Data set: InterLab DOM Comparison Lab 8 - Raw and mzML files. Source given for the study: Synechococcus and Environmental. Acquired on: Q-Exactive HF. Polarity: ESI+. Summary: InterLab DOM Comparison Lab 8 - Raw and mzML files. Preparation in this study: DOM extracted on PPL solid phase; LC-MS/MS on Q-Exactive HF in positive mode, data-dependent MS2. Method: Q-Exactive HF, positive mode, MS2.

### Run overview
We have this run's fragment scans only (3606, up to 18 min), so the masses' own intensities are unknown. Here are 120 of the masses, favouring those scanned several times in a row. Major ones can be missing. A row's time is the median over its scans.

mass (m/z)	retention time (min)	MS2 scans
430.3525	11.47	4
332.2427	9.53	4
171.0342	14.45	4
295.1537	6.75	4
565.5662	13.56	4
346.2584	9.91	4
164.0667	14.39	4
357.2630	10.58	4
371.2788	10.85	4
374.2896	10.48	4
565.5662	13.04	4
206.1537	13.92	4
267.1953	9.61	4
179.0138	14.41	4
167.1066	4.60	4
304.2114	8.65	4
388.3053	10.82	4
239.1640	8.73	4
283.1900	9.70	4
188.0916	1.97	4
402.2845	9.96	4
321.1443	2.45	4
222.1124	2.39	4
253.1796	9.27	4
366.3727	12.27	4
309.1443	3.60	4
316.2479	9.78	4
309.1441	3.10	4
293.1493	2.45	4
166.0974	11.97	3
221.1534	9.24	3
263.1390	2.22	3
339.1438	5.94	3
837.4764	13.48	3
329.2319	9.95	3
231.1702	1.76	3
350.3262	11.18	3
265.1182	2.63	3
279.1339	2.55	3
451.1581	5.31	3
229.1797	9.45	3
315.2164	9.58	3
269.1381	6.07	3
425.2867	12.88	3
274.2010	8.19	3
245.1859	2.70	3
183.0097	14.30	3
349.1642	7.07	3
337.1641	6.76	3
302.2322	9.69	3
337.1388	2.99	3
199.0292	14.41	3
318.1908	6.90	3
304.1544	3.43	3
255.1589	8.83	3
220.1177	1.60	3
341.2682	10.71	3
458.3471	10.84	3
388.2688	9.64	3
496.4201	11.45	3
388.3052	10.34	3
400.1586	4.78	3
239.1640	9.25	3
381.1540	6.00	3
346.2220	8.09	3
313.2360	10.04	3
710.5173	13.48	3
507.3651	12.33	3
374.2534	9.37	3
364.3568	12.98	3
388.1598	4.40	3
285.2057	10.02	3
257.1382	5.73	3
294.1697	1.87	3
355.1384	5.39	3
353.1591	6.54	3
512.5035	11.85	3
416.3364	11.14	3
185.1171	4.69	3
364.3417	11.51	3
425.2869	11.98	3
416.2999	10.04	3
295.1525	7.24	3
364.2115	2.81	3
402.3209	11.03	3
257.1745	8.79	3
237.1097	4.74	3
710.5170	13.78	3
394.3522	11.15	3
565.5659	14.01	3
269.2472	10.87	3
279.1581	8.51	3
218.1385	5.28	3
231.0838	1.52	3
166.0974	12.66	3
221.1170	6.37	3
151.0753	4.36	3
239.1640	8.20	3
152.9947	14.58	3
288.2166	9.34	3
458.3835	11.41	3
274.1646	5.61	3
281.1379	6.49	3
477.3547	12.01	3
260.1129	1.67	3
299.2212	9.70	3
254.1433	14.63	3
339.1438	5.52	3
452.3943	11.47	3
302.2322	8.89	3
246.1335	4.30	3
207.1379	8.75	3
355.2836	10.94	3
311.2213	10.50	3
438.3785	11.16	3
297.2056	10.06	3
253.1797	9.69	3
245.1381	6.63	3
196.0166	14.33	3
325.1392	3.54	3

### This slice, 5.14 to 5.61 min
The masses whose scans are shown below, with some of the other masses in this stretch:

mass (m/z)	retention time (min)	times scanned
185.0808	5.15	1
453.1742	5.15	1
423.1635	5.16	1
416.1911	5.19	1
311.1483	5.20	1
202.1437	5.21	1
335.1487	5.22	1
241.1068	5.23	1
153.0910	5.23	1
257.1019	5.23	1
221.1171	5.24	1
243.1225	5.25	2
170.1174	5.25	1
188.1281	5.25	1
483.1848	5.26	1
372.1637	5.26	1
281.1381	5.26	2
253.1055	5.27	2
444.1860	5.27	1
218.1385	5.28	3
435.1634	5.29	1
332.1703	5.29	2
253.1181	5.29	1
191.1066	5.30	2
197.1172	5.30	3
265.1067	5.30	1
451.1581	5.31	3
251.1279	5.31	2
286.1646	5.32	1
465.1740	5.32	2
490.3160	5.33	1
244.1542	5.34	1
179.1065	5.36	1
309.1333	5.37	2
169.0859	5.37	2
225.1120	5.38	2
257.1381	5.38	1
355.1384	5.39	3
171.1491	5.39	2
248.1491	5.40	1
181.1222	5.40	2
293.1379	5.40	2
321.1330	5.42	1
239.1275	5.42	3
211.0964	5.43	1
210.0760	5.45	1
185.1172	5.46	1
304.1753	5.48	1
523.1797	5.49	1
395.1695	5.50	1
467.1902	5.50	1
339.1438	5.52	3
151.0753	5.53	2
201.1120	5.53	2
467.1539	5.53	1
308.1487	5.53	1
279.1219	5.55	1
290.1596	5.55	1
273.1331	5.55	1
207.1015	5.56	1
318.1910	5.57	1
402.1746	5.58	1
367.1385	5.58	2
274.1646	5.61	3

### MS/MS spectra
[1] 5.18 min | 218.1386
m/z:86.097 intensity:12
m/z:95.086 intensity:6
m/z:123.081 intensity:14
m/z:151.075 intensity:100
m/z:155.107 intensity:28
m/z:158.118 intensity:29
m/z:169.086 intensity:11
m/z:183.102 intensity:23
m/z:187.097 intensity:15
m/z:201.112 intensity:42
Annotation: Ion formula C10H20NO4+; adduct and structure open. (p = 1.00).
Annotated peaks: 95.086 C7H11+; 123.081 C8H11O+; 151.075 C9H11O2+; 155.107 C9H15O2+ loss of CH5NO2; 158.118 C8H16NO2+ loss of C2H4O2; 169.086 C9H13O3+; 183.102 C10H15O3+ loss of H2O + NH3; 187.097 C9H15O4+ loss of CH5N; 201.112 C10H17O4+ loss of NH3

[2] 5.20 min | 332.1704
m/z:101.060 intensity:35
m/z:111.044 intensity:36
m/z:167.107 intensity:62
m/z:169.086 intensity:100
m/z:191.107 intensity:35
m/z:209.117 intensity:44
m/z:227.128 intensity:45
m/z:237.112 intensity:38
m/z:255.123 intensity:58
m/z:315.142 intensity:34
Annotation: C15H26NO7+; most likely C15H22O7 as [M+NH4]+. No structure assigned. (p = 0.91).
Annotated peaks: 101.060 C5H9O2+; 111.044 C6H7O2+; 167.107 C10H15O2+; 169.086 C9H13O3+; 191.107 C12H15O2+; 209.117 C12H17O3+; 227.128 C12H19O4+; 237.112 C13H17O4+; 255.123 C13H19O5+ loss of C2H7NO2

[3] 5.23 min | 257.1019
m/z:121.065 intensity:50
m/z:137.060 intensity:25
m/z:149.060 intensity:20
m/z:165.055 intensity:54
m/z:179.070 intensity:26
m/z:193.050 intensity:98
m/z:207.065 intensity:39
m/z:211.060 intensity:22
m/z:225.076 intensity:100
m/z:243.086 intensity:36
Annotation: C12H17O6+; most likely C12H16O6 as [M+H]+. No structure assigned. (p = 0.98).
Annotated peaks: 121.065 C8H9O+; 137.060 C8H9O2+; 149.060 C9H9O2+; 165.055 C9H9O3+ loss of C3H8O3; 179.070 C10H11O3+ loss of C2H6O3; 193.050 C10H9O4+; 207.065 C11H11O4+; 211.060 C10H11O5+ loss of C2H6O; 225.076 C11H13O5+ loss of CH4O; 243.086 C11H15O6+ loss of CH2

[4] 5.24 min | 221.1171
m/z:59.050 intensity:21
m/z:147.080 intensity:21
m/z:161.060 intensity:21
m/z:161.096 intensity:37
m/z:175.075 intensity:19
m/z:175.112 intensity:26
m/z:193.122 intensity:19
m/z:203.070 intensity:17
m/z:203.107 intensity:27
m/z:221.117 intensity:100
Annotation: Ion formula C13H17O3+; adduct and structure open. (p = 1.00).
Annotated peaks: 59.050 C3H7O+; 147.080 C10H11O+ loss of C3H6O2; 161.060 C10H9O2+ loss of C3H8O; 161.096 C11H13O+ loss of C2H4O2; 175.075 C11H11O2+ loss of C2H6O; 175.112 C12H15O+ loss of CH2O2; 193.122 C12H17O2+ loss of CO; 203.107 C13H15O2+ loss of H2O; 221.117 C13H17O3+ (precursor)

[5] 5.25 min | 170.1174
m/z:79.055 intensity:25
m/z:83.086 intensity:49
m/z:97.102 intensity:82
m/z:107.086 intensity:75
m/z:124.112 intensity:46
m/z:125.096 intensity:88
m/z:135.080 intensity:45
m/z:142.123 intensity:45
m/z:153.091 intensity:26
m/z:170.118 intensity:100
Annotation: Ion formula C9H16NO2+; adduct and structure open. Possibly formed in the source. (p = 1.00).
Annotated peaks: 79.055 C6H7+ loss of C3H9NO2; 83.086 C6H11+ loss of C3H5NO2; 97.102 C7H13+ loss of C2H3NO2; 107.086 C8H11+ loss of CH5NO2; 124.112 C8H14N+ loss of CH2O2; 125.096 C8H13O+ loss of CH3NO; 135.080 C9H11O+ loss of H2O + NH3; 142.123 C8H16NO+ loss of CO; 153.091 C9H13O2+ loss of NH3; 170.118 C9H16NO2+ (precursor)

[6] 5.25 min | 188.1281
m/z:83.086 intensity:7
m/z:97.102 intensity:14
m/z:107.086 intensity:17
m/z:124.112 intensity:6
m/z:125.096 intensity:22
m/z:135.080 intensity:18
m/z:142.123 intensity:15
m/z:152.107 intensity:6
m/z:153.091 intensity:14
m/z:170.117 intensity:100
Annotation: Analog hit: Azelaic acid | O=C(O)CCCCCCCC(=O)O | [M+H]+ | delta -0.9840 | +HN -O. Ion C9H18NO3+, neutral C9H17NO3. The scaffold is a hypothesis.
Annotated peaks: 83.086 C6H11+; 97.102 C7H13+ loss of C2H5NO3; 107.086 C8H11+; 124.112 C8H14N+ loss of CH2O2 + H2O; 125.096 C8H13O+ loss of CH5NO2; 135.080 C9H11O+ loss of 2 H2O + NH3; 142.123 C8H16NO+ loss of CH2O2; 152.107 C9H14NO+ loss of 2 H2O; 153.091 C9H13O2+ loss of H2O + NH3; 170.117 C9H16NO2+ loss of H2O

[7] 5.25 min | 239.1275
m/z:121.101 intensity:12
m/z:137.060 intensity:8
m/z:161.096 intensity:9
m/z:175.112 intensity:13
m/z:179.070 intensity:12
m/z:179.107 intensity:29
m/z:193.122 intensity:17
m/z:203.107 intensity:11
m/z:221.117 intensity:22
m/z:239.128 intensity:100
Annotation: Ion formula C13H19O4+; adduct and structure open. (p = 1.00).
Annotated peaks: 121.101 C9H13+; 137.060 C8H9O2+; 161.096 C11H13O+ loss of C2H6O3; 175.112 C12H15O+ loss of CH2O2 + H2O; 179.070 C10H11O3+ loss of C3H8O; 179.107 C11H15O2+ loss of C2H4O2; 193.122 C12H17O2+ loss of CH2O2; 203.107 C13H15O2+ loss of 2 H2O; 221.117 C13H17O3+ loss of H2O; 239.128 C13H19O4+ (precursor)

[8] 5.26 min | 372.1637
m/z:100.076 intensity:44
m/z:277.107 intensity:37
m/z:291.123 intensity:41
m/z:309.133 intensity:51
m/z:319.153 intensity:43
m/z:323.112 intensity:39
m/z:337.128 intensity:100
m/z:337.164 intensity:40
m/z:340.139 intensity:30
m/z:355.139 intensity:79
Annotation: Ion formula C17H26NO8+; adduct and structure open. (p = 1.00).
Annotated peaks: 277.107 C15H17O5+; 291.123 C16H19O5+; 309.133 C16H21O6+ loss of CH5NO2; 337.128 C17H21O7+ loss of H2O + NH3; 340.139 C16H22NO7+ loss of CH4O; 355.139 C17H23O8+ loss of NH3

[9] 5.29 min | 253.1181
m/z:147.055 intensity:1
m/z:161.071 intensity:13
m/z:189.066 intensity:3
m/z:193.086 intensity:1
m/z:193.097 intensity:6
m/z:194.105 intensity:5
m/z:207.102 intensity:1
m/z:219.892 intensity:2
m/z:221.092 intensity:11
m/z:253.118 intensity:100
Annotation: C12H17N2O4+; most likely C12H16N2O4 as [M+H]+. No structure assigned. (p = 0.97).
Annotated peaks: 147.055 C8H7N2O+; 161.071 C9H9N2O+ loss of C3H8O3; 189.066 C10H9N2O2+; 193.086 C11H13O3+ loss of CH4N2O; 193.097 C10H13N2O2+ loss of C2H4O2; 194.105 C10H14N2O2+•; 221.092 C11H13N2O3+ loss of CH4O; 253.118 C12H17N2O4+ (precursor)
Structure candidates for C12H16N2O4 [M+H]+, most likely first: methyl 3-[5-(3-methoxy-3-oxopropyl)pyrazin-2-yl]propanoate, COC(=O)CCc1cnc(CCC(=O)OC)cn1 0.11; not listed 0.89

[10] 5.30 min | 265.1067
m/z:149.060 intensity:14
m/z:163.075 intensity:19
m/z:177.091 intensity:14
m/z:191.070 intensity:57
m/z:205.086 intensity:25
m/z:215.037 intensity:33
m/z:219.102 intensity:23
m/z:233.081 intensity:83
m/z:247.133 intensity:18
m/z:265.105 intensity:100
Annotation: Neutral losses: CH4O to 233.081, CH2O2 to 219.102, C2H4O2 to 205.086.

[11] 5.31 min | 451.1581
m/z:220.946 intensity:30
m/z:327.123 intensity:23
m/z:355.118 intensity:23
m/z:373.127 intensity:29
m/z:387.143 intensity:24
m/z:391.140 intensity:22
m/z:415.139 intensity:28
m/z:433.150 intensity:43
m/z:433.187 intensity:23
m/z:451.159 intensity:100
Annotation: Ion formula probably C22H27O10+. A better scan would help confirm this. (p = 0.82).
Annotated peaks: 327.123 C19H19O5+; 355.118 C20H19O6+; 391.140 C20H23O8+ loss of C2H4O2; 415.139 C22H23O8+ loss of 2 H2O; 433.150 C22H25O9+ loss of H2O; 451.159 C22H27O10+ (precursor)

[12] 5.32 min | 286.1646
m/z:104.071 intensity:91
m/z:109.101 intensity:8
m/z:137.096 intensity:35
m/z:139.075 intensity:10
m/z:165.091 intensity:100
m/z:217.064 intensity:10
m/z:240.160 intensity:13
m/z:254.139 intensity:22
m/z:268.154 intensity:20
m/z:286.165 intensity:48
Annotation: Ion formula C14H24NO5+; adduct and structure open. (p = 0.99).
Annotated peaks: 104.071 C4H10NO2+; 109.101 C8H13+; 137.096 C9H13O+; 139.075 C8H11O2+; 165.091 C10H13O2+; 240.160 C13H22NO3+ loss of CH2O2; 254.139 C13H20NO4+ loss of CH4O; 268.154 C14H22NO4+ loss of H2O; 286.165 C14H24NO5+ (precursor)

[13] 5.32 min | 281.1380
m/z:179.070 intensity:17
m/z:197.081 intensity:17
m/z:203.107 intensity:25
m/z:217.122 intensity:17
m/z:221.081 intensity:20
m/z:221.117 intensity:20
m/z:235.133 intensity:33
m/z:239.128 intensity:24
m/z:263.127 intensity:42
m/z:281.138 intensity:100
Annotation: C15H21O5+; most likely C15H20O5 as [M+H]+. No structure assigned. (p = 0.83).
Annotated peaks: 179.070 C10H11O3+; 197.081 C10H13O4+ loss of C5H8O; 203.107 C13H15O2+ loss of C2H6O3; 217.122 C14H17O2+ loss of CH2O2 + H2O; 221.081 C12H13O4+ loss of C3H8O; 221.117 C13H17O3+ loss of C2H4O2; 235.133 C14H19O3+ loss of CH2O2; 239.128 C13H19O4+ loss of C2H2O; 263.127 C15H19O4+ loss of H2O; 281.138 C15H21O5+ (precursor)

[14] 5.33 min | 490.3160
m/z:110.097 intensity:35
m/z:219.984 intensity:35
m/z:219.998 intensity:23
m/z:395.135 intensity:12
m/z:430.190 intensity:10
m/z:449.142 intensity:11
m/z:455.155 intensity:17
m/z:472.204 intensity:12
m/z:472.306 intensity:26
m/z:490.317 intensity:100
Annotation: Ion formula probably C28H44NO6+.

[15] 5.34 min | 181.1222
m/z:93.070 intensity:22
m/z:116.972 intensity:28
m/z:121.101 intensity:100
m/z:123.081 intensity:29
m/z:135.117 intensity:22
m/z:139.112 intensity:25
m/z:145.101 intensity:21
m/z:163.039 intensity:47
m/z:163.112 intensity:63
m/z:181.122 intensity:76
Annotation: Ion formula C11H17O2+; adduct and structure open. (p = 1.00).
Annotated peaks: 93.070 C7H9+ loss of C4H8O2; 121.101 C9H13+ loss of C2H4O2; 123.081 C8H11O+ loss of C3H6O; 135.117 C10H15+ loss of CH2O2; 139.112 C9H15O+ loss of C2H2O; 145.101 C11H13+ loss of 2 H2O; 163.112 C11H15O+ loss of H2O; 181.122 C11H17O2+ (precursor)

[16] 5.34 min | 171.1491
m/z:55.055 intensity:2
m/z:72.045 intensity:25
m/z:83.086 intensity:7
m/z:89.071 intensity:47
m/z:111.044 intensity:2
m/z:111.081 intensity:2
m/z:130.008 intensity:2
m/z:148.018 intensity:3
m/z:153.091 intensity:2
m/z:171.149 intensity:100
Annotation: C9H19N2O+; most likely C9H18N2O as [M+H]+. No structure assigned. (p = 0.92).
Annotated peaks: 72.045 C3H6NO+ loss of C6H13N; 83.086 C6H11+ loss of C3H8N2O; 89.071 C3H9N2O+ loss of C6H10; 171.149 C9H19N2O+ (precursor)
Structure candidates for C9H18N2O [M+H]+, most likely first: 3-Cyclohexyl-1,1-dimethylurea, CN(C)C(=O)NC1CCCCC1 0.32; not listed 0.68

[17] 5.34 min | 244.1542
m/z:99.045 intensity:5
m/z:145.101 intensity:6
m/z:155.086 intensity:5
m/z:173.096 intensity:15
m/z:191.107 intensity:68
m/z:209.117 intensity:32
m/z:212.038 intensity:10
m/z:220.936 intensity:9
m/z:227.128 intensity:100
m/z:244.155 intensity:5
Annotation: Ion formula C12H22NO4+; adduct and structure open. (p = 1.00).
Annotated peaks: 99.045 C5H7O2+; 145.101 C11H13+; 155.086 C12H11+; 173.096 C12H13O+; 191.107 C12H15O2+ loss of 2 H2O + NH3; 209.117 C12H17O3+ loss of H2O + NH3; 227.128 C12H19O4+ loss of NH3; 244.155 C12H22NO4+ (precursor)

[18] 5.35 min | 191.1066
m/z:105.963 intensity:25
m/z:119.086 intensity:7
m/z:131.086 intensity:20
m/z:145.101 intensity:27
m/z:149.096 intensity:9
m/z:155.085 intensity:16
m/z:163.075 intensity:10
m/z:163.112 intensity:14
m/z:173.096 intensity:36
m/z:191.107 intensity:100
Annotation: Ion formula C12H15O2+; adduct and structure open. (p = 1.00).
Annotated peaks: 119.086 C9H11+ loss of C3H4O2; 131.086 C10H11+ loss of C2H4O2; 145.101 C11H13+ loss of CH2O2; 149.096 C10H13O+ loss of C2H2O; 155.085 C12H11+ loss of 2 H2O; 163.075 C10H11O2+ loss of C2H4; 163.112 C11H15O+ loss of CO; 173.096 C12H13O+ loss of H2O; 191.107 C12H15O2+ (precursor)

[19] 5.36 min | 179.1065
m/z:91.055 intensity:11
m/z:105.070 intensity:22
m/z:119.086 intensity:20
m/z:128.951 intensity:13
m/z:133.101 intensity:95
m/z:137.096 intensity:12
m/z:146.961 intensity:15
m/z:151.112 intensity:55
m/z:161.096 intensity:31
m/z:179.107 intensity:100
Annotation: Ion formula C11H15O2+; adduct and structure open. (p = 1.00).
Annotated peaks: 91.055 C7H7+ loss of C4H8O2; 105.070 C8H9+ loss of C3H6O2; 119.086 C9H11+ loss of C2H4O2; 133.101 C10H13+ loss of CH2O2; 137.096 C9H13O+ loss of C2H2O; 151.112 C10H15O+ loss of CO; 161.096 C11H13O+ loss of H2O; 179.107 C11H15O2+ (precursor)

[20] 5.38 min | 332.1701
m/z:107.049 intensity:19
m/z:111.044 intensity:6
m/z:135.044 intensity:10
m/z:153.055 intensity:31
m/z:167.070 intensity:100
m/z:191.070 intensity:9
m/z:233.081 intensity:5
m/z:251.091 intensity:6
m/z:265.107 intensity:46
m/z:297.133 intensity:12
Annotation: C15H26NO7+; most likely C15H22O7 as [M+NH4]+. No structure assigned. (p = 0.99).
Annotated peaks: 107.049 C7H7O+; 111.044 C6H7O2+; 135.044 C8H7O2+; 153.055 C8H9O3+; 167.070 C9H11O3+; 233.081 C13H13O4+; 251.091 C13H15O5+; 265.107 C14H17O5+; 297.133 C15H21O6+ loss of H2O + NH3

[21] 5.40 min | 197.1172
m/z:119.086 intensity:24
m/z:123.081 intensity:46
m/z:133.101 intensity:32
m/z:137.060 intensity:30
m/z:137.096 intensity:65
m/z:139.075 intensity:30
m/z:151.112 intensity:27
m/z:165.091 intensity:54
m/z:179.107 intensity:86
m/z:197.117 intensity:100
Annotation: Ion formula C11H17O3+; adduct and structure open. (p = 1.00).
Annotated peaks: 119.086 C9H11+ loss of C2H6O3; 123.081 C8H11O+ loss of C3H6O2; 133.101 C10H13+ loss of CH2O2 + H2O; 137.060 C8H9O2+ loss of C3H8O; 137.096 C9H13O+ loss of C2H4O2; 139.075 C8H11O2+ loss of C3H6O; 151.112 C10H15O+ loss of CH2O2; 165.091 C10H13O2+ loss of CH4O; 179.107 C11H15O2+ loss of H2O; 197.117 C11H17O3+ (precursor)

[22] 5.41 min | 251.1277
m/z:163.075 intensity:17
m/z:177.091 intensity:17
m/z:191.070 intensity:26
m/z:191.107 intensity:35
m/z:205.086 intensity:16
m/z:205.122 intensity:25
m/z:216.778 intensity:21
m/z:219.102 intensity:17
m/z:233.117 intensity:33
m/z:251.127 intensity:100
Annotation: Ion formula C14H19O4+; adduct and structure open. (p = 1.00).
Annotated peaks: 163.075 C10H11O2+ loss of C4H8O2; 177.091 C11H13O2+ loss of C3H6O2; 191.070 C11H11O3+ loss of C3H8O; 191.107 C12H15O2+ loss of C2H4O2; 205.086 C12H13O3+ loss of C2H6O; 205.122 C13H17O2+ loss of CH2O2; 219.102 C13H15O3+ loss of CH4O; 233.117 C14H17O3+ loss of H2O; 251.127 C14H19O4+ (precursor)

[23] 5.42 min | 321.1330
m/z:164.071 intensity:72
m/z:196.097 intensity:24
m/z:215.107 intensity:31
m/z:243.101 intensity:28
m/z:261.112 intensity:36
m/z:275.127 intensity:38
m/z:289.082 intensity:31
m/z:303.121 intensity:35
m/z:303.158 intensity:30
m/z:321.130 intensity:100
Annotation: Neutral losses: CH2O2 to 275.127, C2H4O2 to 261.112.

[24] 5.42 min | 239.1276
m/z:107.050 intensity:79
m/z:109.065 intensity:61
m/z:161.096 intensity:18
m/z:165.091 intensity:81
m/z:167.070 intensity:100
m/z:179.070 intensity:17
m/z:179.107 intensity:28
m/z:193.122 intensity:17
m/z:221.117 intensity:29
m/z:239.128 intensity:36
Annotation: Ion formula C13H19O4+; adduct and structure open. (p = 1.00).
Annotated peaks: 107.050 C7H7O+; 109.065 C7H9O+; 161.096 C11H13O+ loss of C2H6O3; 165.091 C10H13O2+ loss of C3H6O2; 167.070 C9H11O3+ loss of C4H8O; 179.070 C10H11O3+ loss of C3H8O; 179.107 C11H15O2+ loss of C2H4O2; 193.122 C12H17O2+ loss of CH2O2; 221.117 C13H17O3+ loss of H2O; 239.128 C13H19O4+ (precursor)

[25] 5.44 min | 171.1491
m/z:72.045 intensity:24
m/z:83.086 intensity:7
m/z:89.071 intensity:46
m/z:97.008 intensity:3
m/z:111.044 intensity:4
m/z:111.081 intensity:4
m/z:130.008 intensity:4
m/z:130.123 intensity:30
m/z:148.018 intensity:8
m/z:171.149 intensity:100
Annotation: Ion formula C9H19N2O+; adduct and structure open. A better scan would help confirm this. (p = 0.98).
Annotated peaks: 72.045 C3H6NO+ loss of C6H13N; 83.086 C6H11+ loss of C3H8N2O; 89.071 C3H9N2O+ loss of C6H10; 111.081 C7H11O+ loss of C2H8N2; 130.123 C7H16NO+ loss of C2H3N; 171.149 C9H19N2O+ (precursor)

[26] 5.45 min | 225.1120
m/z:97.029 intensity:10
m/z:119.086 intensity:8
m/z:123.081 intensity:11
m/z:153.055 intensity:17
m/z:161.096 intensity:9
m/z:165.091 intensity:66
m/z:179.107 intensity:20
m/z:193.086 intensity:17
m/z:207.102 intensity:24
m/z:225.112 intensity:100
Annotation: Ion formula C12H17O4+; adduct and structure open. (p = 1.00).
Annotated peaks: 97.029 C5H5O2+; 119.086 C9H11+; 123.081 C8H11O+; 153.055 C8H9O3+ loss of C4H8O; 161.096 C11H13O+ loss of CH2O2 + H2O; 165.091 C10H13O2+ loss of C2H4O2; 179.107 C11H15O2+ loss of CH2O2; 193.086 C11H13O3+ loss of CH4O; 207.102 C12H15O3+ loss of H2O; 225.112 C12H17O4+ (precursor)

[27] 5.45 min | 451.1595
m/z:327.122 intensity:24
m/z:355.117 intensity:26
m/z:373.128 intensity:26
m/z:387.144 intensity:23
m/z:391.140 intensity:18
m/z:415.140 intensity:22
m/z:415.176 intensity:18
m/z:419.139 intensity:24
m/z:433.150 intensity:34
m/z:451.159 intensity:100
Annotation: Ion formula C22H27O10+; adduct and structure open. (p = 0.98).
Annotated peaks: 387.144 C21H23O7+ loss of CH2O2 + H2O; 391.140 C20H23O8+ loss of C2H4O2; 415.140 C22H23O8+ loss of 2 H2O; 433.150 C22H25O9+ loss of H2O; 451.159 C22H27O10+ (precursor)

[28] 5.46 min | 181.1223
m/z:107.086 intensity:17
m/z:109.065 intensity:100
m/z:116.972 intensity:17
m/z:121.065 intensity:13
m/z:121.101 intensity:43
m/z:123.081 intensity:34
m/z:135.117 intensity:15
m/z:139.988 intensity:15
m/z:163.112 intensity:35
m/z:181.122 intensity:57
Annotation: Ion formula C11H17O2+; adduct and structure open. (p = 1.00).
Annotated peaks: 107.086 C8H11+ loss of C3H6O2; 109.065 C7H9O+ loss of C4H8O; 121.065 C8H9O+ loss of C3H8O; 121.101 C9H13+ loss of C2H4O2; 123.081 C8H11O+ loss of C3H6O; 135.117 C10H15+ loss of CH2O2; 163.112 C11H15O+ loss of H2O; 181.122 C11H17O2+ (precursor)

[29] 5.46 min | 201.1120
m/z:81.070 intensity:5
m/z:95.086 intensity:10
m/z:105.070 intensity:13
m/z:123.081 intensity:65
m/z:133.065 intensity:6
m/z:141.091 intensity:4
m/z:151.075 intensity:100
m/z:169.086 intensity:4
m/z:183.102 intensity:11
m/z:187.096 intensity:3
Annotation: Ion formula C10H17O4+; adduct and structure open. (p = 1.00).
Annotated peaks: 81.070 C6H9+; 95.086 C7H11+; 105.070 C8H9+; 123.081 C8H11O+ loss of C2H6O3; 133.065 C9H9O+; 141.091 C8H13O2+ loss of C2H4O2; 151.075 C9H11O2+; 169.086 C9H13O3+ loss of CH4O; 183.102 C10H15O3+ loss of H2O

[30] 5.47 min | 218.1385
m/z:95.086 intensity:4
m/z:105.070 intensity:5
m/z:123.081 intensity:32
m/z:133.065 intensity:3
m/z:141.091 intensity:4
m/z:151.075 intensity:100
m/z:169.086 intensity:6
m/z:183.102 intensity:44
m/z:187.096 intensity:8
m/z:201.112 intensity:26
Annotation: Ion formula C10H20NO4+; adduct and structure open. (p = 1.00).
Annotated peaks: 105.070 C8H9+; 123.081 C8H11O+; 141.091 C8H13O2+ loss of C2H7NO2; 151.075 C9H11O2+; 169.086 C9H13O3+; 183.102 C10H15O3+ loss of H2O + NH3; 187.096 C9H15O4+ loss of CH5N; 201.112 C10H17O4+ loss of NH3

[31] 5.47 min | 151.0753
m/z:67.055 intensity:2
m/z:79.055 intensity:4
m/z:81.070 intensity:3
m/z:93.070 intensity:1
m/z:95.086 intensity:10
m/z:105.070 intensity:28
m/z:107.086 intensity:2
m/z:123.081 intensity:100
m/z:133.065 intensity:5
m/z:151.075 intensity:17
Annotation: Ion formula C9H11O2+; adduct and structure open. (p = 1.00).
Annotated peaks: 79.055 C6H7+ loss of C3H4O2; 95.086 C7H11+ loss of C2O2; 105.070 C8H9+ loss of CH2O2; 123.081 C8H11O+ loss of CO; 133.065 C9H9O+ loss of H2O; 151.075 C9H11O2+ (precursor)

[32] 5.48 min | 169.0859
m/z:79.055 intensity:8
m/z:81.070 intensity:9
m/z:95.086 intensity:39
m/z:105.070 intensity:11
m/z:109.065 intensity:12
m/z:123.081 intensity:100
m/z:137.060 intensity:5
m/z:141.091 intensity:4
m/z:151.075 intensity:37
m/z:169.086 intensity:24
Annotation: Ion formula C9H13O3+; adduct and structure open. (p = 1.00).
Annotated peaks: 79.055 C6H7+ loss of C3H6O3; 81.070 C6H9+ loss of C3H4O3; 95.086 C7H11+ loss of C2H2O3; 105.070 C8H9+ loss of CH2O2 + H2O; 109.065 C7H9O+ loss of C2H4O2; 123.081 C8H11O+ loss of CH2O2; 137.060 C8H9O2+ loss of CH4O; 151.075 C9H11O2+ loss of H2O; 169.086 C9H13O3+ (precursor)
Structure candidates for C9H12O3 [M+H]+, most likely first: 3-methyl-2-(3-oxobutyl)-2H-furan-5-one, CC(=O)CCC1OC(=O)C=C1C 0.04; Epoxyoxophorone, CC1(C)CC(=O)C2OC2(C)C1=O 0.04; 2-(3-oxobutyl)cyclopentane-1,3-dione, CC(=O)CCC1C(=O)CCC1=O 0.03; CC(=O)CCC1=C(C)COC1=O (in silico) 0.03; not listed 0.86

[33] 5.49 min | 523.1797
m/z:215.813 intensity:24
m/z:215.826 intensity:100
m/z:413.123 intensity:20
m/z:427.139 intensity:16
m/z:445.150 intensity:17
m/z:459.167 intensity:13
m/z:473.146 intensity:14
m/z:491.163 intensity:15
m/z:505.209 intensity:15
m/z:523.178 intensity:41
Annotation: No confident match or formula.

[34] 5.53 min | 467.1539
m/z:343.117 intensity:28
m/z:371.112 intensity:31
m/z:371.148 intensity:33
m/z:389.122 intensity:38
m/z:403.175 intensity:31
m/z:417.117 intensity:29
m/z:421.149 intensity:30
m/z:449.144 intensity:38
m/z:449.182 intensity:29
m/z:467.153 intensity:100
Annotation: Ion formula probably C22H27O11+.

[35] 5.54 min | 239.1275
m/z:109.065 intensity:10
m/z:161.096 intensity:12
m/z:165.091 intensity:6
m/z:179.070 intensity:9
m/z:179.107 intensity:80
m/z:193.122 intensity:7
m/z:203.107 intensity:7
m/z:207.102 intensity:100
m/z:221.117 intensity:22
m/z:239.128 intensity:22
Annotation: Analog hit: Methyl jasmonate | CCC=CCC1C(=O)CCC1CC(=O)OC | [M+H]+ | delta +13.9793 | +O -H2. Formula C13H18O4, [M+H]+. The formula is firmer than the structure.
Annotated peaks: 109.065 C7H9O+; 161.096 C11H13O+ loss of C2H6O3; 165.091 C10H13O2+ loss of C3H6O2; 179.070 C10H11O3+ loss of C3H8O; 179.107 C11H15O2+ loss of C2H4O2; 193.122 C12H17O2+ loss of CH2O2; 203.107 C13H15O2+ loss of 2 H2O; 207.102 C12H15O3+ loss of CH4O; 221.117 C13H17O3+ loss of H2O; 239.128 C13H19O4+ (precursor)

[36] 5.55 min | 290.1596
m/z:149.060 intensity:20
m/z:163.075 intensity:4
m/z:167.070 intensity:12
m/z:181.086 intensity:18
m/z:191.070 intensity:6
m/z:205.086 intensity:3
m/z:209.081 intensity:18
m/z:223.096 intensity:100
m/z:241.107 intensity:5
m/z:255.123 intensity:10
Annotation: C13H24NO6+; most likely C13H20O6 as [M+NH4]+. No structure assigned. (p = 0.99).
Annotated peaks: 149.060 C9H9O2+; 181.086 C10H13O3+; 191.070 C11H11O3+; 209.081 C11H13O4+; 223.096 C12H15O4+; 241.107 C12H17O5+; 255.123 C13H19O5+ loss of H2O + NH3

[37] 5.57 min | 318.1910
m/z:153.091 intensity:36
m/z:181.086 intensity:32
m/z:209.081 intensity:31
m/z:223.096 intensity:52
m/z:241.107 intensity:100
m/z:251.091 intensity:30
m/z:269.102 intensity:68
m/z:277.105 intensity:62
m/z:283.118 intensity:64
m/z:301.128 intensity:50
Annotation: Ion formula probably C15H28NO6+. Another ion of the same compound would help confirm this.

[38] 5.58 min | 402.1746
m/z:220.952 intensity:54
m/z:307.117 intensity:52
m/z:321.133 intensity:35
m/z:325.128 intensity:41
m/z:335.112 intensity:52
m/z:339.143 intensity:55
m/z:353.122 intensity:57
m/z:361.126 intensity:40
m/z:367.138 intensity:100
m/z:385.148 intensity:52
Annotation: Ion formula C18H28NO9+; adduct and structure open.

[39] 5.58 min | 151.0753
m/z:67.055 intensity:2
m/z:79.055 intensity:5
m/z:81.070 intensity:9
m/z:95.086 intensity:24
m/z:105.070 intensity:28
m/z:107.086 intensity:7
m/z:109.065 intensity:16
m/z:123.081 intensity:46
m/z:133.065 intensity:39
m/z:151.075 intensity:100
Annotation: Ion formula C9H11O2+; adduct and structure open. (p = 1.00).
Annotated peaks: 67.055 C5H7+ loss of C4H4O2; 79.055 C6H7+ loss of C3H4O2; 81.070 C6H9+ loss of C3H2O2; 95.086 C7H11+ loss of C2O2; 105.070 C8H9+ loss of CH2O2; 107.086 C8H11+ loss of CO2; 109.065 C7H9O+ loss of C2H2O; 123.081 C8H11O+ loss of CO; 133.065 C9H9O+ loss of H2O; 151.075 C9H11O2+ (precursor)

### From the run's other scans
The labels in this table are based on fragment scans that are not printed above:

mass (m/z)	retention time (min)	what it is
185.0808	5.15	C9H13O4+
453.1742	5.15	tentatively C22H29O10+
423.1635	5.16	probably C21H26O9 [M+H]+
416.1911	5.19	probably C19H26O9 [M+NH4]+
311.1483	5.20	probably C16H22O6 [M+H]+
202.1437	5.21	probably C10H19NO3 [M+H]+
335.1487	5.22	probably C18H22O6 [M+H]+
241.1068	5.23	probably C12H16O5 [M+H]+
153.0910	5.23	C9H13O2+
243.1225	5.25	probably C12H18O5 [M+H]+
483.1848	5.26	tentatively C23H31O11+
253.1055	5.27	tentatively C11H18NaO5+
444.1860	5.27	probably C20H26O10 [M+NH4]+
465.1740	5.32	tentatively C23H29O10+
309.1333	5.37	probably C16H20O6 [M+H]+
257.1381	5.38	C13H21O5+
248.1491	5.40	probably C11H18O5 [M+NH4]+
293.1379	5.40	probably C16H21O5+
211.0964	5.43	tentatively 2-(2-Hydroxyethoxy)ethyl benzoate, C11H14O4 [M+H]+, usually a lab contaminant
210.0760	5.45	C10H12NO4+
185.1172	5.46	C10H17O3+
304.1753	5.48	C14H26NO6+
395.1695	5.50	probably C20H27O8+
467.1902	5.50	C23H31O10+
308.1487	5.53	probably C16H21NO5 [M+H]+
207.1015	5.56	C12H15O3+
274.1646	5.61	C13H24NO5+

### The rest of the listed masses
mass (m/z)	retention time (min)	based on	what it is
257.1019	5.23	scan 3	probably C12H16O6 [M+H]+
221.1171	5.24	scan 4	C13H17O3+
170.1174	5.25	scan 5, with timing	probably [M+H-H2O]+ of the molecule that gives 188.1281 (C9H17NO3)
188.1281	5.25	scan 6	probably C9H17NO3 [M+H]+
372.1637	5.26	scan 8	C17H26NO8+
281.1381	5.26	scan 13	probably C15H20O5 [M+H]+
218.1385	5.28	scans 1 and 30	C10H20NO4+
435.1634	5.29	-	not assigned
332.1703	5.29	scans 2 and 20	probably C15H22O7 [M+NH4]+
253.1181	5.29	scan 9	probably C12H16N2O4 [M+H]+
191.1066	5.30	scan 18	C12H15O2+
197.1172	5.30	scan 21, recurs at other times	C11H17O3+ (perhaps background, or a peak's tail)
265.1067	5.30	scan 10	not assigned
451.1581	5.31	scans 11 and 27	tentatively C22H27O10+
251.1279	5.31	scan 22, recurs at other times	C14H19O4+ (perhaps background, or a peak's tail)
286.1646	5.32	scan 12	C14H24NO5+
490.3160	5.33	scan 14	tentatively C28H44NO6+
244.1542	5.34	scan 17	C12H22NO4+
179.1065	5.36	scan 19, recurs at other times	C11H15O2+ (perhaps background, or a peak's tail)
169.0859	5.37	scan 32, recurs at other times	C9H13O3+ (perhaps background, or a peak's tail)
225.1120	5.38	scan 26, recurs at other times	C12H17O4+ (perhaps background, or a peak's tail)
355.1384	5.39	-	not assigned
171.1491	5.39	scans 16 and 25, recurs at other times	probably C9H18N2O [M+H]+ (perhaps background, or a peak's tail)
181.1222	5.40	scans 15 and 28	C11H17O2+
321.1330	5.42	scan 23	not assigned
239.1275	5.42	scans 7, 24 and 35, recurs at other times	probably C13H18O4 [M+H]+ (perhaps background, or a peak's tail)
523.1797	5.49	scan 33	not assigned
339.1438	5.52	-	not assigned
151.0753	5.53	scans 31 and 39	C9H11O2+
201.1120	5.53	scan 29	C10H17O4+
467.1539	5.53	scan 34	tentatively C22H27O11+
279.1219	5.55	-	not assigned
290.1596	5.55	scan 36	probably C13H20O6 [M+NH4]+
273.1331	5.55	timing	probably [M+H]+ of the molecule that gives 290.1596 (C13H20O6)
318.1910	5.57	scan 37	tentatively C15H28NO6+
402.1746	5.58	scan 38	probably C18H28NO9+
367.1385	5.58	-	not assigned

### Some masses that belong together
- At 5.25 min, 2 masses probably come from one molecule, C9H17NO3: 188.1281 [M+H]+ and 170.1174 [M+H-H2O]+.
- At 5.55 min, 2 masses probably come from one molecule, C13H20O6: 290.1596 [M+NH4]+ and 273.1331 [M+H]+.